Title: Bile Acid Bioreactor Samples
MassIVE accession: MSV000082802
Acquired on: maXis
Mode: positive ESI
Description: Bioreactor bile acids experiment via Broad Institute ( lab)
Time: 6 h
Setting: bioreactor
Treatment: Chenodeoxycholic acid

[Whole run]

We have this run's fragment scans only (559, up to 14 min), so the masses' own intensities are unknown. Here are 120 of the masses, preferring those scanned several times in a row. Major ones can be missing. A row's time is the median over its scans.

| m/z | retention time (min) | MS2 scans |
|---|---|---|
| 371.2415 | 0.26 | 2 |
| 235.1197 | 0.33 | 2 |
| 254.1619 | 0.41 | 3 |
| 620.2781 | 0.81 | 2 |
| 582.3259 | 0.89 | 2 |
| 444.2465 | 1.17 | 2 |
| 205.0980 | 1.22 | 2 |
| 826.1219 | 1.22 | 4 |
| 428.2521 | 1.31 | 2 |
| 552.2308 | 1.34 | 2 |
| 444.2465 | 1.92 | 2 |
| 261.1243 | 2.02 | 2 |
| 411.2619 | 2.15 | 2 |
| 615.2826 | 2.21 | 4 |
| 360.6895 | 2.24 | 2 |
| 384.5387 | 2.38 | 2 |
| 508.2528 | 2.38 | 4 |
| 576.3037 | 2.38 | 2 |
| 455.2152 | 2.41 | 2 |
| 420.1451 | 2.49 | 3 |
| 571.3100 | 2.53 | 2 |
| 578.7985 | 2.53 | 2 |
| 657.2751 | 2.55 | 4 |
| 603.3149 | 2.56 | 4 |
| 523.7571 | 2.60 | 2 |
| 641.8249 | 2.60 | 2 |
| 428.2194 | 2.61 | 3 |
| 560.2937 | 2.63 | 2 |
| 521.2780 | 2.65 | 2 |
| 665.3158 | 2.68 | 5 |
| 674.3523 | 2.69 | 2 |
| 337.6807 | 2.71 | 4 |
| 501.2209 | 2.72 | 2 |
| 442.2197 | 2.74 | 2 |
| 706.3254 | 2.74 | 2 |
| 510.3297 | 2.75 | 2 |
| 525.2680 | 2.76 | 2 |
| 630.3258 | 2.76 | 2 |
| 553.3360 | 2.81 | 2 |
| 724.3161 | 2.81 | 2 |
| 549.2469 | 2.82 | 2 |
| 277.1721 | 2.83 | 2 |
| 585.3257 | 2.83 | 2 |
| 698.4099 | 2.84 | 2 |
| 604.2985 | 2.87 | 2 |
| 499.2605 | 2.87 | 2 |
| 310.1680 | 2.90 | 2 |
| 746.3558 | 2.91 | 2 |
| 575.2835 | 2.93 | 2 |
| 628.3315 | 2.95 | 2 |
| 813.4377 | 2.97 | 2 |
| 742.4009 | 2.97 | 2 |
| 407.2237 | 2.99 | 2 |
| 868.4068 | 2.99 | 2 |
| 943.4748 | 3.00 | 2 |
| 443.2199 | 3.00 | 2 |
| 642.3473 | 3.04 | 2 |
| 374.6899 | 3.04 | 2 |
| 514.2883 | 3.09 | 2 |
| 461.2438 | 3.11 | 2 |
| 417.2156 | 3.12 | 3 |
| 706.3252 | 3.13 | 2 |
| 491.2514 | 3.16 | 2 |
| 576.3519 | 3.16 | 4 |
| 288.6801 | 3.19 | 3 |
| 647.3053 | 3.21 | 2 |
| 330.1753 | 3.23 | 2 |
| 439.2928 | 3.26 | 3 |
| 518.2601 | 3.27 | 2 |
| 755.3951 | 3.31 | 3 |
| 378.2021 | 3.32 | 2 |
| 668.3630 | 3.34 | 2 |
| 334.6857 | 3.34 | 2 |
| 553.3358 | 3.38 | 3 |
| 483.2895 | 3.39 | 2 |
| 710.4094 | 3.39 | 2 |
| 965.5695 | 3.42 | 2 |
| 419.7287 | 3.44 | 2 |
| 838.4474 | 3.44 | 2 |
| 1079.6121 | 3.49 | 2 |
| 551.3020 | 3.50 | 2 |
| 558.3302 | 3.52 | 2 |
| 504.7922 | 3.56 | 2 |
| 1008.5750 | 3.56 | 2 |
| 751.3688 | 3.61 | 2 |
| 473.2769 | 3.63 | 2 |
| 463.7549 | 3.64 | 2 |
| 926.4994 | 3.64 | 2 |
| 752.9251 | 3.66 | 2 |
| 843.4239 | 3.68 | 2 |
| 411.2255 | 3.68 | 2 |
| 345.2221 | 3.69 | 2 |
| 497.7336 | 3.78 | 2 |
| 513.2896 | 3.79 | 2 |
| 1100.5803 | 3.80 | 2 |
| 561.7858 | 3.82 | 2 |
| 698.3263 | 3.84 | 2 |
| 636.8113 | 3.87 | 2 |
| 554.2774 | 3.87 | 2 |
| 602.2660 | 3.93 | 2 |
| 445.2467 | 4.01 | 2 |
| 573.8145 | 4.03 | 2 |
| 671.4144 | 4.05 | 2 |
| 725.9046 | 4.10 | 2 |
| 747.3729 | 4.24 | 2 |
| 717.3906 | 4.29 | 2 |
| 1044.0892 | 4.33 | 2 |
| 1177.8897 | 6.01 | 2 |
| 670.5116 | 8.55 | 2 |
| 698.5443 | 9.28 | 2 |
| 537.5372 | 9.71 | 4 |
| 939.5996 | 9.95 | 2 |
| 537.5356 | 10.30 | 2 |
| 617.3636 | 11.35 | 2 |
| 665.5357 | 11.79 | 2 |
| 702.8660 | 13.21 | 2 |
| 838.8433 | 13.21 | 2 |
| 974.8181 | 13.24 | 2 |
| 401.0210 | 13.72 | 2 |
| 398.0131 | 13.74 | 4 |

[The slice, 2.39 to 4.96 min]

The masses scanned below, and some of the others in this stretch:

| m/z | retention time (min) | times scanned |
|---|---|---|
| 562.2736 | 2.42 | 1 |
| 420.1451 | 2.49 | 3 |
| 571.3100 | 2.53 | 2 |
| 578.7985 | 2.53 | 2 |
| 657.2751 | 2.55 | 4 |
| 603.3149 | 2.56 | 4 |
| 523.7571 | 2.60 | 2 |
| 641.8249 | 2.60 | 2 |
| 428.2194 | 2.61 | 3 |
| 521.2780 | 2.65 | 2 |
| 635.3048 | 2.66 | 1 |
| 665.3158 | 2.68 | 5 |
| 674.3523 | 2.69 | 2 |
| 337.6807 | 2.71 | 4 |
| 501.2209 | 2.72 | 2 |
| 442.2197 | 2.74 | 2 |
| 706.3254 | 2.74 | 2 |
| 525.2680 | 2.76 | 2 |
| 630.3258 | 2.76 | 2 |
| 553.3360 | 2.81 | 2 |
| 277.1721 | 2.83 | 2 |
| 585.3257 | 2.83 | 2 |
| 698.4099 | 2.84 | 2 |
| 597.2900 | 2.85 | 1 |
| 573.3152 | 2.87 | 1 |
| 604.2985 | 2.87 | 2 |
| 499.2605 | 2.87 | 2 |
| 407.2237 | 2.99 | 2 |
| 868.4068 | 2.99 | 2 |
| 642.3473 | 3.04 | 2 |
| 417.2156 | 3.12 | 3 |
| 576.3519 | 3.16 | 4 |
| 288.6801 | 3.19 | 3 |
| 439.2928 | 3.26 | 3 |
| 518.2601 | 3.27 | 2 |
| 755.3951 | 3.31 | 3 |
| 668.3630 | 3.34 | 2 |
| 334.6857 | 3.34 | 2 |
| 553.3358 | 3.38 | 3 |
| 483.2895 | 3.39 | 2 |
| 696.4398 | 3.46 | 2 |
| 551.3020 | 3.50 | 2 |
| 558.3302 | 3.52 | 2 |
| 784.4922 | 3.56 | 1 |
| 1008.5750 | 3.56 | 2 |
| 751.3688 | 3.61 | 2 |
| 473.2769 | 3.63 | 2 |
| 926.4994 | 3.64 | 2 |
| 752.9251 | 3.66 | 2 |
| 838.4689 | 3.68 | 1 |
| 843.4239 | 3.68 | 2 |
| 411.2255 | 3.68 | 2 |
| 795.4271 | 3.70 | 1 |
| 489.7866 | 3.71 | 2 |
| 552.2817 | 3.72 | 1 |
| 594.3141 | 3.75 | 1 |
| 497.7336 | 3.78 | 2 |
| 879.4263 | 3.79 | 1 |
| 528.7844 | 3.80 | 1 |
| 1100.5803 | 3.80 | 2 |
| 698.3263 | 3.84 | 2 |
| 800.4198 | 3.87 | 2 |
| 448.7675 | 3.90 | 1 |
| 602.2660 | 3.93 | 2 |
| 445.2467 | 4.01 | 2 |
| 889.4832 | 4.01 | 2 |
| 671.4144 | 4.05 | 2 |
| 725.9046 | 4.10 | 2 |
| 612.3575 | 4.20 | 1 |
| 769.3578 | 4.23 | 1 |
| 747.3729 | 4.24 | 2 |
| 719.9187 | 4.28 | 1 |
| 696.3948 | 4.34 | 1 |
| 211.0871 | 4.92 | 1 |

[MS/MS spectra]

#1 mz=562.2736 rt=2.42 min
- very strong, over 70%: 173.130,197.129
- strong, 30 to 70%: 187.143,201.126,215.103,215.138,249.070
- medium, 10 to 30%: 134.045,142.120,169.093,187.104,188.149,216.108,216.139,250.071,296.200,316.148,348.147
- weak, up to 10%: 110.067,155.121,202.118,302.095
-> Likely formula C23H39N5O11 ([M+H]+, ion C23H40N5O11+).
Fragment ions: 215.138 = C10H19N2O3+ | 215.103 = C9H15N2O4+ | 202.118 = C8H16N3O3+ | 197.129 = C10H17N2O2+ | 173.130 = C8H17N2O2+

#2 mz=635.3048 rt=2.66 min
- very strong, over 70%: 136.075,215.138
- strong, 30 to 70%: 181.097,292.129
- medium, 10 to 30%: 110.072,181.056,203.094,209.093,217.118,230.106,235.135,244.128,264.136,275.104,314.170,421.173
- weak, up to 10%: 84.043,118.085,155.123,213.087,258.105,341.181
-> Likely formula C29H42N6O10 ([M+H]+, ion C29H43N6O10+). Class: Carboxylic acids and derivatives.
Fragment ions: 421.173 = C19H25N4O7+ | 292.129 = C14H18N3O4+ | 215.138 = C10H19N2O3+ | 209.093 = C10H13N2O3+ | 181.097 = C9H13N2O2+ | 136.075 = C8H10NO+
Possible structures for C29H42N6O10 [M+H]+ (probability): CC(C)C(NC(=O)C1CCCN1C(=O)C(CCC(=O)O)NC(=O)C(CCC(N)=O)NC(=O)C(N)Cc1ccc(O)cc1)C(=O)O (in silico) 0.21 | not listed 0.79

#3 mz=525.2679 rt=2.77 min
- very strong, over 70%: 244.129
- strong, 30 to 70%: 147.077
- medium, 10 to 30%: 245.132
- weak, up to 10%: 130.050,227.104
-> Composition C23H37N6O8+; not identified further. Class: Polypeptides.
Fragment ions: 244.129 = C10H18N3O4+ | 147.077 = C5H11N2O3+ | 130.050 = C5H8NO3+

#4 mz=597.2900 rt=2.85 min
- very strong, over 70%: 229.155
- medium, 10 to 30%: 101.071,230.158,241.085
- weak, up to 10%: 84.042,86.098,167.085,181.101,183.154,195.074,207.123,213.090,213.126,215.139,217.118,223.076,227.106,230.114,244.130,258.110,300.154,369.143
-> Likely formula C26H40N6O10 ([M+H]+, ion C26H41N6O10+).
Fragment ions: 369.143 = C15H21N4O7+ | 244.130 = C10H18N3O4+ | 230.114 = C9H16N3O4+ | 229.155 = C11H21N2O3+ | 223.076 = C15H11O2+ | 215.139 = C10H19N2O3+ | 181.101 = C14H13+ | 167.085 = C13H11+ | 101.071 = C4H9N2O+ | 86.098 = C5H12N+

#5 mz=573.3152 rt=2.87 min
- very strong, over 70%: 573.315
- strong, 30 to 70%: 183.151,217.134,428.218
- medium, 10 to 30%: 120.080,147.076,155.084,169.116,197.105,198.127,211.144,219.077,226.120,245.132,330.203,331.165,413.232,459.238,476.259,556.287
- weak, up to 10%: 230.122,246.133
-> Likely formula C27H40N8O6 ([M+H]+, ion C27H41N8O6+). Class: Polypeptides.
Fragment ions: 573.315 = C27H41N8O6+ (precursor) | 556.287 = C27H38N7O6+ | 476.259 = C22H34N7O5+ | 459.238 = C22H31N6O5+ | 219.077 = C11H11N2O3+ | 217.134 = C13H17N2O+ | 211.144 = C11H19N2O2+ | 198.127 = C14H16N+ | 155.084 = C12H11+ | 120.080 = C8H10N+

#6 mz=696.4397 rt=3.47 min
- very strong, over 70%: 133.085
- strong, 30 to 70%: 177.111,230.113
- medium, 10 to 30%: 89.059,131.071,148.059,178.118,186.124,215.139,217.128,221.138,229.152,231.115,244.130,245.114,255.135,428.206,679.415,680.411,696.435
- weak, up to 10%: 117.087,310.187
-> Best structure, with high confidence: HO-PEG15-OH, OCCOCCOCCOCCOCCOCCOCCOCCOCCOCCOCCOCCOCCOCCOCCO (C30H62O16, [M+NH4]+).
Fragment ions: 696.435 = C30H66NO16+ (precursor) | 680.411 = C29H62NO16+ | 679.415 = C30H63O16+ | 310.187 = C13H28NO7+ | 255.135 = C17H19O2+ | 245.114 = C15H17O3+ | 221.138 = C10H21O5+ (*CCOCCOCCOCCOCCO) | 177.111 = C8H17O4+ (*CCOCCOCCOCCO) | 133.085 = C6H13O3+ (*CCOCCOCCO) | 131.071 = C6H11O3+ | 89.059 = C4H9O2+ (*CCOCCO)
Possible structures for C30H62O16 [M+NH4]+ (probability): HO-PEG15-OH, OCCOCCOCCOCCOCCOCCOCCOCCOCCOCCOCCOCCOCCOCCOCCO 0.96 | not listed 0.04

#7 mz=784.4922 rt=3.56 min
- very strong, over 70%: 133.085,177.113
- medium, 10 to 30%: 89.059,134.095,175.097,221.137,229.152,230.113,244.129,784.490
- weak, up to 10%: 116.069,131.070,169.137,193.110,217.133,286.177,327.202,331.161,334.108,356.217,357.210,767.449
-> Best structure, with high confidence: HO-PEG17-OH, OCCOCCOCCOCCOCCOCCOCCOCCOCCOCCOCCOCCOCCOCCOCCOCCOCCO (C34H70O18, [M+NH4]+).
Fragment ions: 784.490 = C34H74NO18+ (precursor) | 357.210 = C15H33O9+ | 334.108 = C20H16NO4+ | 331.161 = C12H27O10+ | 327.202 = C14H31O8+ (*OCCOCCOCCOCCOCCOCCOCCO) | 221.137 = C10H21O5+ (*CCOCCOCCOCCOCCO) | 177.113 = C8H17O4+ (*CCOCCOCCOCCO) | 175.097 = C8H15O4+ | 133.085 = C6H13O3+ (*CCOCCOCCO) | 131.070 = C6H11O3+ | 89.059 = C4H9O2+ (*CCOCCO)
Possible structures for C34H70O18 [M+NH4]+ (probability): HO-PEG17-OH, OCCOCCOCCOCCOCCOCCOCCOCCOCCOCCOCCOCCOCCOCCOCCOCCOCCO 1.00 | not listed 0.00

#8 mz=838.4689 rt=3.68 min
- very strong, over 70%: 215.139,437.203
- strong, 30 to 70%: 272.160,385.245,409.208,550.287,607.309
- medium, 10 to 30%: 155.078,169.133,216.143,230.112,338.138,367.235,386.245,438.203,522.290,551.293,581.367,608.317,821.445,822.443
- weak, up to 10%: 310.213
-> Ion formula probably C38H64N9O12+. Another ion of the same compound would help confirm this.
Fragment ions: 822.443 = C37H60N9O12+ | 821.445 = C38H61N8O12+ | 215.139 = C10H19N2O3+ | 169.133 = C9H17N2O+

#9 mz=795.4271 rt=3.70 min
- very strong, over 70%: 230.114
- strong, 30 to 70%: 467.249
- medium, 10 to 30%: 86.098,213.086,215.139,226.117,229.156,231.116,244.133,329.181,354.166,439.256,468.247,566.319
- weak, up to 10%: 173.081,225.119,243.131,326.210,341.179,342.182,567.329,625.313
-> Likely formula C36H58N8O12 ([M+H]+, ion C36H59N8O12+). A better scan would help confirm this.
Fragment ions: 229.156 = C11H21N2O3+ | 215.139 = C10H19N2O3+ | 86.098 = C5H12N+

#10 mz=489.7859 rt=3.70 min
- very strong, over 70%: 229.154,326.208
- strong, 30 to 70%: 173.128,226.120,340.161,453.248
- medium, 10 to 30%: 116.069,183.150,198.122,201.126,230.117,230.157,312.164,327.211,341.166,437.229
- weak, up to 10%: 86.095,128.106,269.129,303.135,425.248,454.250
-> Low-mass fragments fit 116.069 C5H10NO2+, 86.095 C5H12N+.

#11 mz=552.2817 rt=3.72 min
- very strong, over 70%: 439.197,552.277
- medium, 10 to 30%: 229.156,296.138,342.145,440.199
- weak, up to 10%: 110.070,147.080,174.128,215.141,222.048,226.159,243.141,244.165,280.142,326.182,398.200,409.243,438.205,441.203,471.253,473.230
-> Likely formula C27H39N5O6 ([M+Na]+, ion C27H39N5NaO6+). A better scan would help confirm this.
Fragment ions: 552.277 = C27H39N5NaO6+ (precursor) | 174.128 = C12H16N+ | 147.080 = C10H11O+
Possible structures for C27H39N5O6 [M+Na]+ (probability): CCC(C)C(NC(=O)C1CCCN1C(=O)C(Cc1ccccc1)NC(=O)C1CCCN1C(=O)CN)C(=O)O 0.43 | CC(C)CC(NC(=O)C1CCCN1C(=O)C(Cc1ccccc1)NC(=O)C1CCCN1C(=O)CN)C(=O)O 0.10 | not listed 0.47

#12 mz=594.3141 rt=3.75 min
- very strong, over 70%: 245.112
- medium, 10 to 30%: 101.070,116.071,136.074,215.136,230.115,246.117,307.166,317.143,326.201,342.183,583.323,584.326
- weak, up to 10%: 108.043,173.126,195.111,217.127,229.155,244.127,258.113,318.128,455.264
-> Low-mass fragments fit 116.071 C5H10NO2+, 101.070 C4H9N2O+.

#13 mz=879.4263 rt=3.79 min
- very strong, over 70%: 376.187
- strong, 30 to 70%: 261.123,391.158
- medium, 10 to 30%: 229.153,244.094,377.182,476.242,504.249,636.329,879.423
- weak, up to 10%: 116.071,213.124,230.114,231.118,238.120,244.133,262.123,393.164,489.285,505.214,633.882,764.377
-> Likely formula C43H58N8O12 ([M+H]+, ion C43H59N8O12+).
Fragment ions: 213.124 = C10H17N2O3+ | 116.071 = C5H10NO2+

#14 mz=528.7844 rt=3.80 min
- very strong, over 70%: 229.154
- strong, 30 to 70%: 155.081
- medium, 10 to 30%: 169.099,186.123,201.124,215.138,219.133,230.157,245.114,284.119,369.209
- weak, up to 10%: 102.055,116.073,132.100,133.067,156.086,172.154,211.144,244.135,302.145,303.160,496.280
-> Low-mass fragments fit 172.154 C7H18N5+, 102.055 C4H8NO2+.

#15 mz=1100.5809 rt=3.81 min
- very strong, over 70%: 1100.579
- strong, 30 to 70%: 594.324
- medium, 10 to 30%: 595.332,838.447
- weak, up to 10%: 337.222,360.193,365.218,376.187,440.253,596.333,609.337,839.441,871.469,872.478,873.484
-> Composition C55H78N11O13+; not identified further.

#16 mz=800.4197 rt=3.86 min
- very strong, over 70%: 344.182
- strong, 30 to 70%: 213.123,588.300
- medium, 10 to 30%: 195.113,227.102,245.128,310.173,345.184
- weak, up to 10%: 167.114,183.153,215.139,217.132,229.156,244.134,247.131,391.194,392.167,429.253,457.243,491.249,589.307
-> Likely formula C39H57N7O11 ([M+H]+, ion C39H58N7O11+). Class: Carboxylic acids and derivatives.
Fragment ions: 245.128 = C14H17N2O2+ | 215.139 = C10H19N2O3+ | 213.123 = C10H17N2O3+ | 195.113 = C10H15N2O2+ | 167.114 = C4H15N4O3+

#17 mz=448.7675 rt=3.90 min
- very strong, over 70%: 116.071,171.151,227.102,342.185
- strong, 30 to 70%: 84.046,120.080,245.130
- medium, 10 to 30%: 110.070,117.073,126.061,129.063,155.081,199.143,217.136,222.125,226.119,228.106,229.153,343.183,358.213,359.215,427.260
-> Low-mass fragments fit 116.071 C5H10NO2+, 84.046 C4H6NO+. Commonly read as 84.046 (glutamate or glutamine fragment), though other structures fit.

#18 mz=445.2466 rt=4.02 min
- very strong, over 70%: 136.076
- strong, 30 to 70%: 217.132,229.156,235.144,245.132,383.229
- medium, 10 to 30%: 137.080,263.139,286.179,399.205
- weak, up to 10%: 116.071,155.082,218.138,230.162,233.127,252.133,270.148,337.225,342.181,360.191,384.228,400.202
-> Neutral losses: C2H6O to 399.205. Low-mass fragments fit 116.071 C5H10NO2+.

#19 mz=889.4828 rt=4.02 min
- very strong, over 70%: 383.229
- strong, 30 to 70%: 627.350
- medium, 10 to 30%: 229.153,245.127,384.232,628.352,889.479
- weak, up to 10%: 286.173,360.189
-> Tentatively CCC(C)C(NC(=O)C1CCCN1C(=O)CNC(=O)C1CCCN1C(=O)C(Cc1ccccc1)NC(=O)C1CCCN1C(=O)C(Cc1ccc(O)cc1)NC(=O)C(N)C(C)C)C(=O)O or a related isomer (C46H64N8O10, [M+H]+). Class: Carboxylic acids and derivatives.
Possible structures for C46H64N8O10 [M+H]+ (probability): CCC(C)C(NC(=O)C1CCCN1C(=O)CNC(=O)C1CCCN1C(=O)C(Cc1ccccc1)NC(=O)C1CCCN1C(=O)C(Cc1ccc(O)cc1)NC(=O)C(N)C(C)C)C(=O)O 0.38 | not listed 0.62

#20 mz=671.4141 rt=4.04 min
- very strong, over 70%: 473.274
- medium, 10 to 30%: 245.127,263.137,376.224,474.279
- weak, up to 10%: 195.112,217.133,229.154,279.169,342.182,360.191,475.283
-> Tentatively CC(C)CC(NC(=O)C(Cc1ccccc1)NC(=O)C1CCCN1C(=O)C1CCCN1C(=O)C(NC(=O)C(N)C(C)C)C(C)C)C(=O)O or a related isomer (C35H54N6O7, [M+H]+). Class: Polypeptides.
Fragment ions: 229.154 = C11H21N2O3+ | 217.133 = C13H17N2O+ | 195.112 = C10H15N2O2+

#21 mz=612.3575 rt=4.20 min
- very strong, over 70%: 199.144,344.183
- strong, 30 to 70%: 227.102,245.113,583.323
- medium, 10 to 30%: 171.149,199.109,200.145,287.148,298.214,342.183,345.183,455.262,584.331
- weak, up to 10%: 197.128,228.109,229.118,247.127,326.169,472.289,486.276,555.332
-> Unknown.

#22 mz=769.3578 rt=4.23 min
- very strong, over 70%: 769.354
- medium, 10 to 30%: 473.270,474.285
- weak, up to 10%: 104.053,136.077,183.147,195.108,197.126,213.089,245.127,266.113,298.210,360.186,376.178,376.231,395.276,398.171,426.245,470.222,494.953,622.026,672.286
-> Likely formula C39H50N6O9 ([M+Na]+, ion C39H50N6NaO9+). Another ion of the same compound would help confirm this.
Fragment ions: 769.354 = C39H50N6NaO9+ (precursor) | 183.147 = C8H20N2NaO+ | 136.077 = C8H10NO+

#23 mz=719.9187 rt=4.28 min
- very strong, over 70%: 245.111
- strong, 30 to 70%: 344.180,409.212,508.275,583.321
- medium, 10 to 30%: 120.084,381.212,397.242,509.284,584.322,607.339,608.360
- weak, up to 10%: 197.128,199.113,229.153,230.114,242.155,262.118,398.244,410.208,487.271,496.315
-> No confident match or formula.

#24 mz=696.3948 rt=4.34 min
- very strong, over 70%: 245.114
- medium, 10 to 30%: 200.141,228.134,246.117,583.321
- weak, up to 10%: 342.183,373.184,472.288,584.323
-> Unassigned.

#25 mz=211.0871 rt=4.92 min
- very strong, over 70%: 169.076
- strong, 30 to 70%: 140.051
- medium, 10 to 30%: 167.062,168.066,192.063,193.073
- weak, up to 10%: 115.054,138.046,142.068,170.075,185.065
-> [M+H]+ of C13H10N2O; best candidate, uncertain: 1-acetyl beta carboline, CC(=O)c1nccc2c1[nH]c1ccccc12.
Fragment ions: 169.076 = C11H9N2+ | 167.062 = C11H7N2+ | 140.051 = C10H6N+ | 115.054 = C9H7+
Possible structures for C13H10N2O [M+H]+ (probability): 1-acetyl beta carboline, CC(=O)c1nccc2c1[nH]c1ccccc12 0.53 | 1-(9H-pyrido[3,4-b]indol-3-yl)ethanone, CC(=O)c1cc2c(cn1)[nH]c1ccccc12 0.04 | not listed 0.43

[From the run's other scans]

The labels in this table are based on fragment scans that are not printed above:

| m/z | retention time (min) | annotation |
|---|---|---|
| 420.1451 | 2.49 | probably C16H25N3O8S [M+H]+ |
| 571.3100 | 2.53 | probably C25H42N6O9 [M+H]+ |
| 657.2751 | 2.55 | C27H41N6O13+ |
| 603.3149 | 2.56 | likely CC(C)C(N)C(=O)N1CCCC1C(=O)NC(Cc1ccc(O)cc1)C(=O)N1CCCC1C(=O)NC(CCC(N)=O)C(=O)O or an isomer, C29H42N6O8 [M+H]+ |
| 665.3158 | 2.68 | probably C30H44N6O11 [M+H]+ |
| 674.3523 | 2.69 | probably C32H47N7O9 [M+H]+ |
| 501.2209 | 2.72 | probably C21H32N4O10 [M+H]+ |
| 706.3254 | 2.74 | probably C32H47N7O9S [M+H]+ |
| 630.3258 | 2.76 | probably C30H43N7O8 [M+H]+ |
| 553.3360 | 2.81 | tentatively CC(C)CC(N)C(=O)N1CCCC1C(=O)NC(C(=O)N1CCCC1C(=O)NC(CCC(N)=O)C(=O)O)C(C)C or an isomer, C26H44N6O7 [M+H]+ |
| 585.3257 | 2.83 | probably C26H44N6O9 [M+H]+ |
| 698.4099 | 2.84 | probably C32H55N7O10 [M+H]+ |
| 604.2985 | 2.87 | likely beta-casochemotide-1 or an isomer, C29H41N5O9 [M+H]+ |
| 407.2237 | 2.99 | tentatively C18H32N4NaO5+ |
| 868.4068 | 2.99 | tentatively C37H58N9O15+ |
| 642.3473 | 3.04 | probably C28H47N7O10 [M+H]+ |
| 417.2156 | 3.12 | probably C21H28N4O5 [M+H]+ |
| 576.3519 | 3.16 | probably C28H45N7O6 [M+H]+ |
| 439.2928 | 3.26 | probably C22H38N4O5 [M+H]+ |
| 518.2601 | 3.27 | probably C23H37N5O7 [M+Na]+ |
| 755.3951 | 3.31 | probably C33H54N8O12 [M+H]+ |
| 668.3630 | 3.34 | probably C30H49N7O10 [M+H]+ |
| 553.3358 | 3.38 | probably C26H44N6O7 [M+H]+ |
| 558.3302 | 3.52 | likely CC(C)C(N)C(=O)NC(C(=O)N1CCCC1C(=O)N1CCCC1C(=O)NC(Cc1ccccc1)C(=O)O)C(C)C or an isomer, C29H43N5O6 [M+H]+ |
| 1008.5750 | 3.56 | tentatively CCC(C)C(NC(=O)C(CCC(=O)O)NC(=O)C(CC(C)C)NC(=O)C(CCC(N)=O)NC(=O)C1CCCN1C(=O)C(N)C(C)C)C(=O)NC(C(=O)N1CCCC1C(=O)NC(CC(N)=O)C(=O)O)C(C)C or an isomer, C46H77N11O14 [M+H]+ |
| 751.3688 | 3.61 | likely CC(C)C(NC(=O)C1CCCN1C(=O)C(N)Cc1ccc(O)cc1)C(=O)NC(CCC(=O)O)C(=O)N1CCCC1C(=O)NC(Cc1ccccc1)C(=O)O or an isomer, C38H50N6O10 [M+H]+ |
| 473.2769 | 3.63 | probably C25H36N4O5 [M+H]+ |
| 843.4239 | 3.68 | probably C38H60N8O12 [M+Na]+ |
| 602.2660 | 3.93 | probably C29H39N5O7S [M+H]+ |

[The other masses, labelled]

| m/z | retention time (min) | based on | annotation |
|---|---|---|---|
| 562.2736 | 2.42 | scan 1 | probably C23H39N5O11 [M+H]+ |
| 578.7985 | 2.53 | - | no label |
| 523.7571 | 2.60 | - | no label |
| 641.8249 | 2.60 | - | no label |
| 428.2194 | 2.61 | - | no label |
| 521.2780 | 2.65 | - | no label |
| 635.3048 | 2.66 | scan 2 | probably C29H42N6O10 [M+H]+ |
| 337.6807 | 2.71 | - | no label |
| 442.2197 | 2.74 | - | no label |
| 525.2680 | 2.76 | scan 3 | C23H37N6O8+ |
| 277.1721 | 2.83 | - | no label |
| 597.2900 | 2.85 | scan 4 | probably C26H40N6O10 [M+H]+ |
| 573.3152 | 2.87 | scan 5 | probably C27H40N8O6 [M+H]+ |
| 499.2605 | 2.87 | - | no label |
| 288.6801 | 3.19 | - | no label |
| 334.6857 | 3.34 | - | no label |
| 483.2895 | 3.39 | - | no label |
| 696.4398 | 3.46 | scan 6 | HO-PEG15-OH, C30H62O16 [M+NH4]+, usually a lab contaminant |
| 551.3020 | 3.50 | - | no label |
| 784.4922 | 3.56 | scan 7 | HO-PEG17-OH, C34H70O18 [M+NH4]+, usually a lab contaminant |
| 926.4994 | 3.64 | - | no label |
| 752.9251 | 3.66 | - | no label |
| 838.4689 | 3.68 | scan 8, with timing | probably [M+NH4]+ of the molecule that gives 843.4239 (C38H60N8O12) |
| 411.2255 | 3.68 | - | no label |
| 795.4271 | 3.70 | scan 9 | probably C36H58N8O12 [M+H]+ |
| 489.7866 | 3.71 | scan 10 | no label |
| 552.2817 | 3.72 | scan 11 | probably C27H39N5O6 [M+Na]+ |
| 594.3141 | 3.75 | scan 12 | no label |
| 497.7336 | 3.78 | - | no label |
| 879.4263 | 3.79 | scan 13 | probably C43H58N8O12 [M+H]+ |
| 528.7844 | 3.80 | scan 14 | no label |
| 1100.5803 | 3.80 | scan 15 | probably C55H78N11O13+ |
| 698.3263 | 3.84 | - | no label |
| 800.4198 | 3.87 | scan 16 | probably C39H57N7O11 [M+H]+ |
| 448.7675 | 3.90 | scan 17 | no label |
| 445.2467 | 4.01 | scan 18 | no label |
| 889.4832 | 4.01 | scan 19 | tentatively CCC(C)C(NC(=O)C1CCCN1C(=O)CNC(=O)C1CCCN1C(=O)C(Cc1ccccc1)NC(=O)C1CCCN1C(=O)C(Cc1ccc(O)cc1)NC(=O)C(N)C(C)C)C(=O)O or an isomer, C46H64N8O10 [M+H]+ |
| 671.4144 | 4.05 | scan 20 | tentatively CC(C)CC(NC(=O)C(Cc1ccccc1)NC(=O)C1CCCN1C(=O)C1CCCN1C(=O)C(NC(=O)C(N)C(C)C)C(C)C)C(=O)O or an isomer, C35H54N6O7 [M+H]+ |
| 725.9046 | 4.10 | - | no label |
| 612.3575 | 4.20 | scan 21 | no label |
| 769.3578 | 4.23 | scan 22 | probably C39H50N6O9 [M+Na]+ |
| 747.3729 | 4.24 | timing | probably [M+H]+ of the molecule that gives 769.3578 (C39H50N6O9) |
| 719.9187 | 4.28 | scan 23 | no label |
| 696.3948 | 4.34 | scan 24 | no label |
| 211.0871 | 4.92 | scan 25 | tentatively 1-acetyl beta carboline, C13H10N2O [M+H]+ |

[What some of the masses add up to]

- At 3.68 min, 2 masses probably come from one molecule, C38H60N8O12: 843.4239 [M+Na]+ and 838.4689 [M+NH4]+.
- At 4.23 min, 2 masses probably come from one molecule, C39H50N6O9: 769.3578 [M+Na]+ and 747.3729 [M+H]+.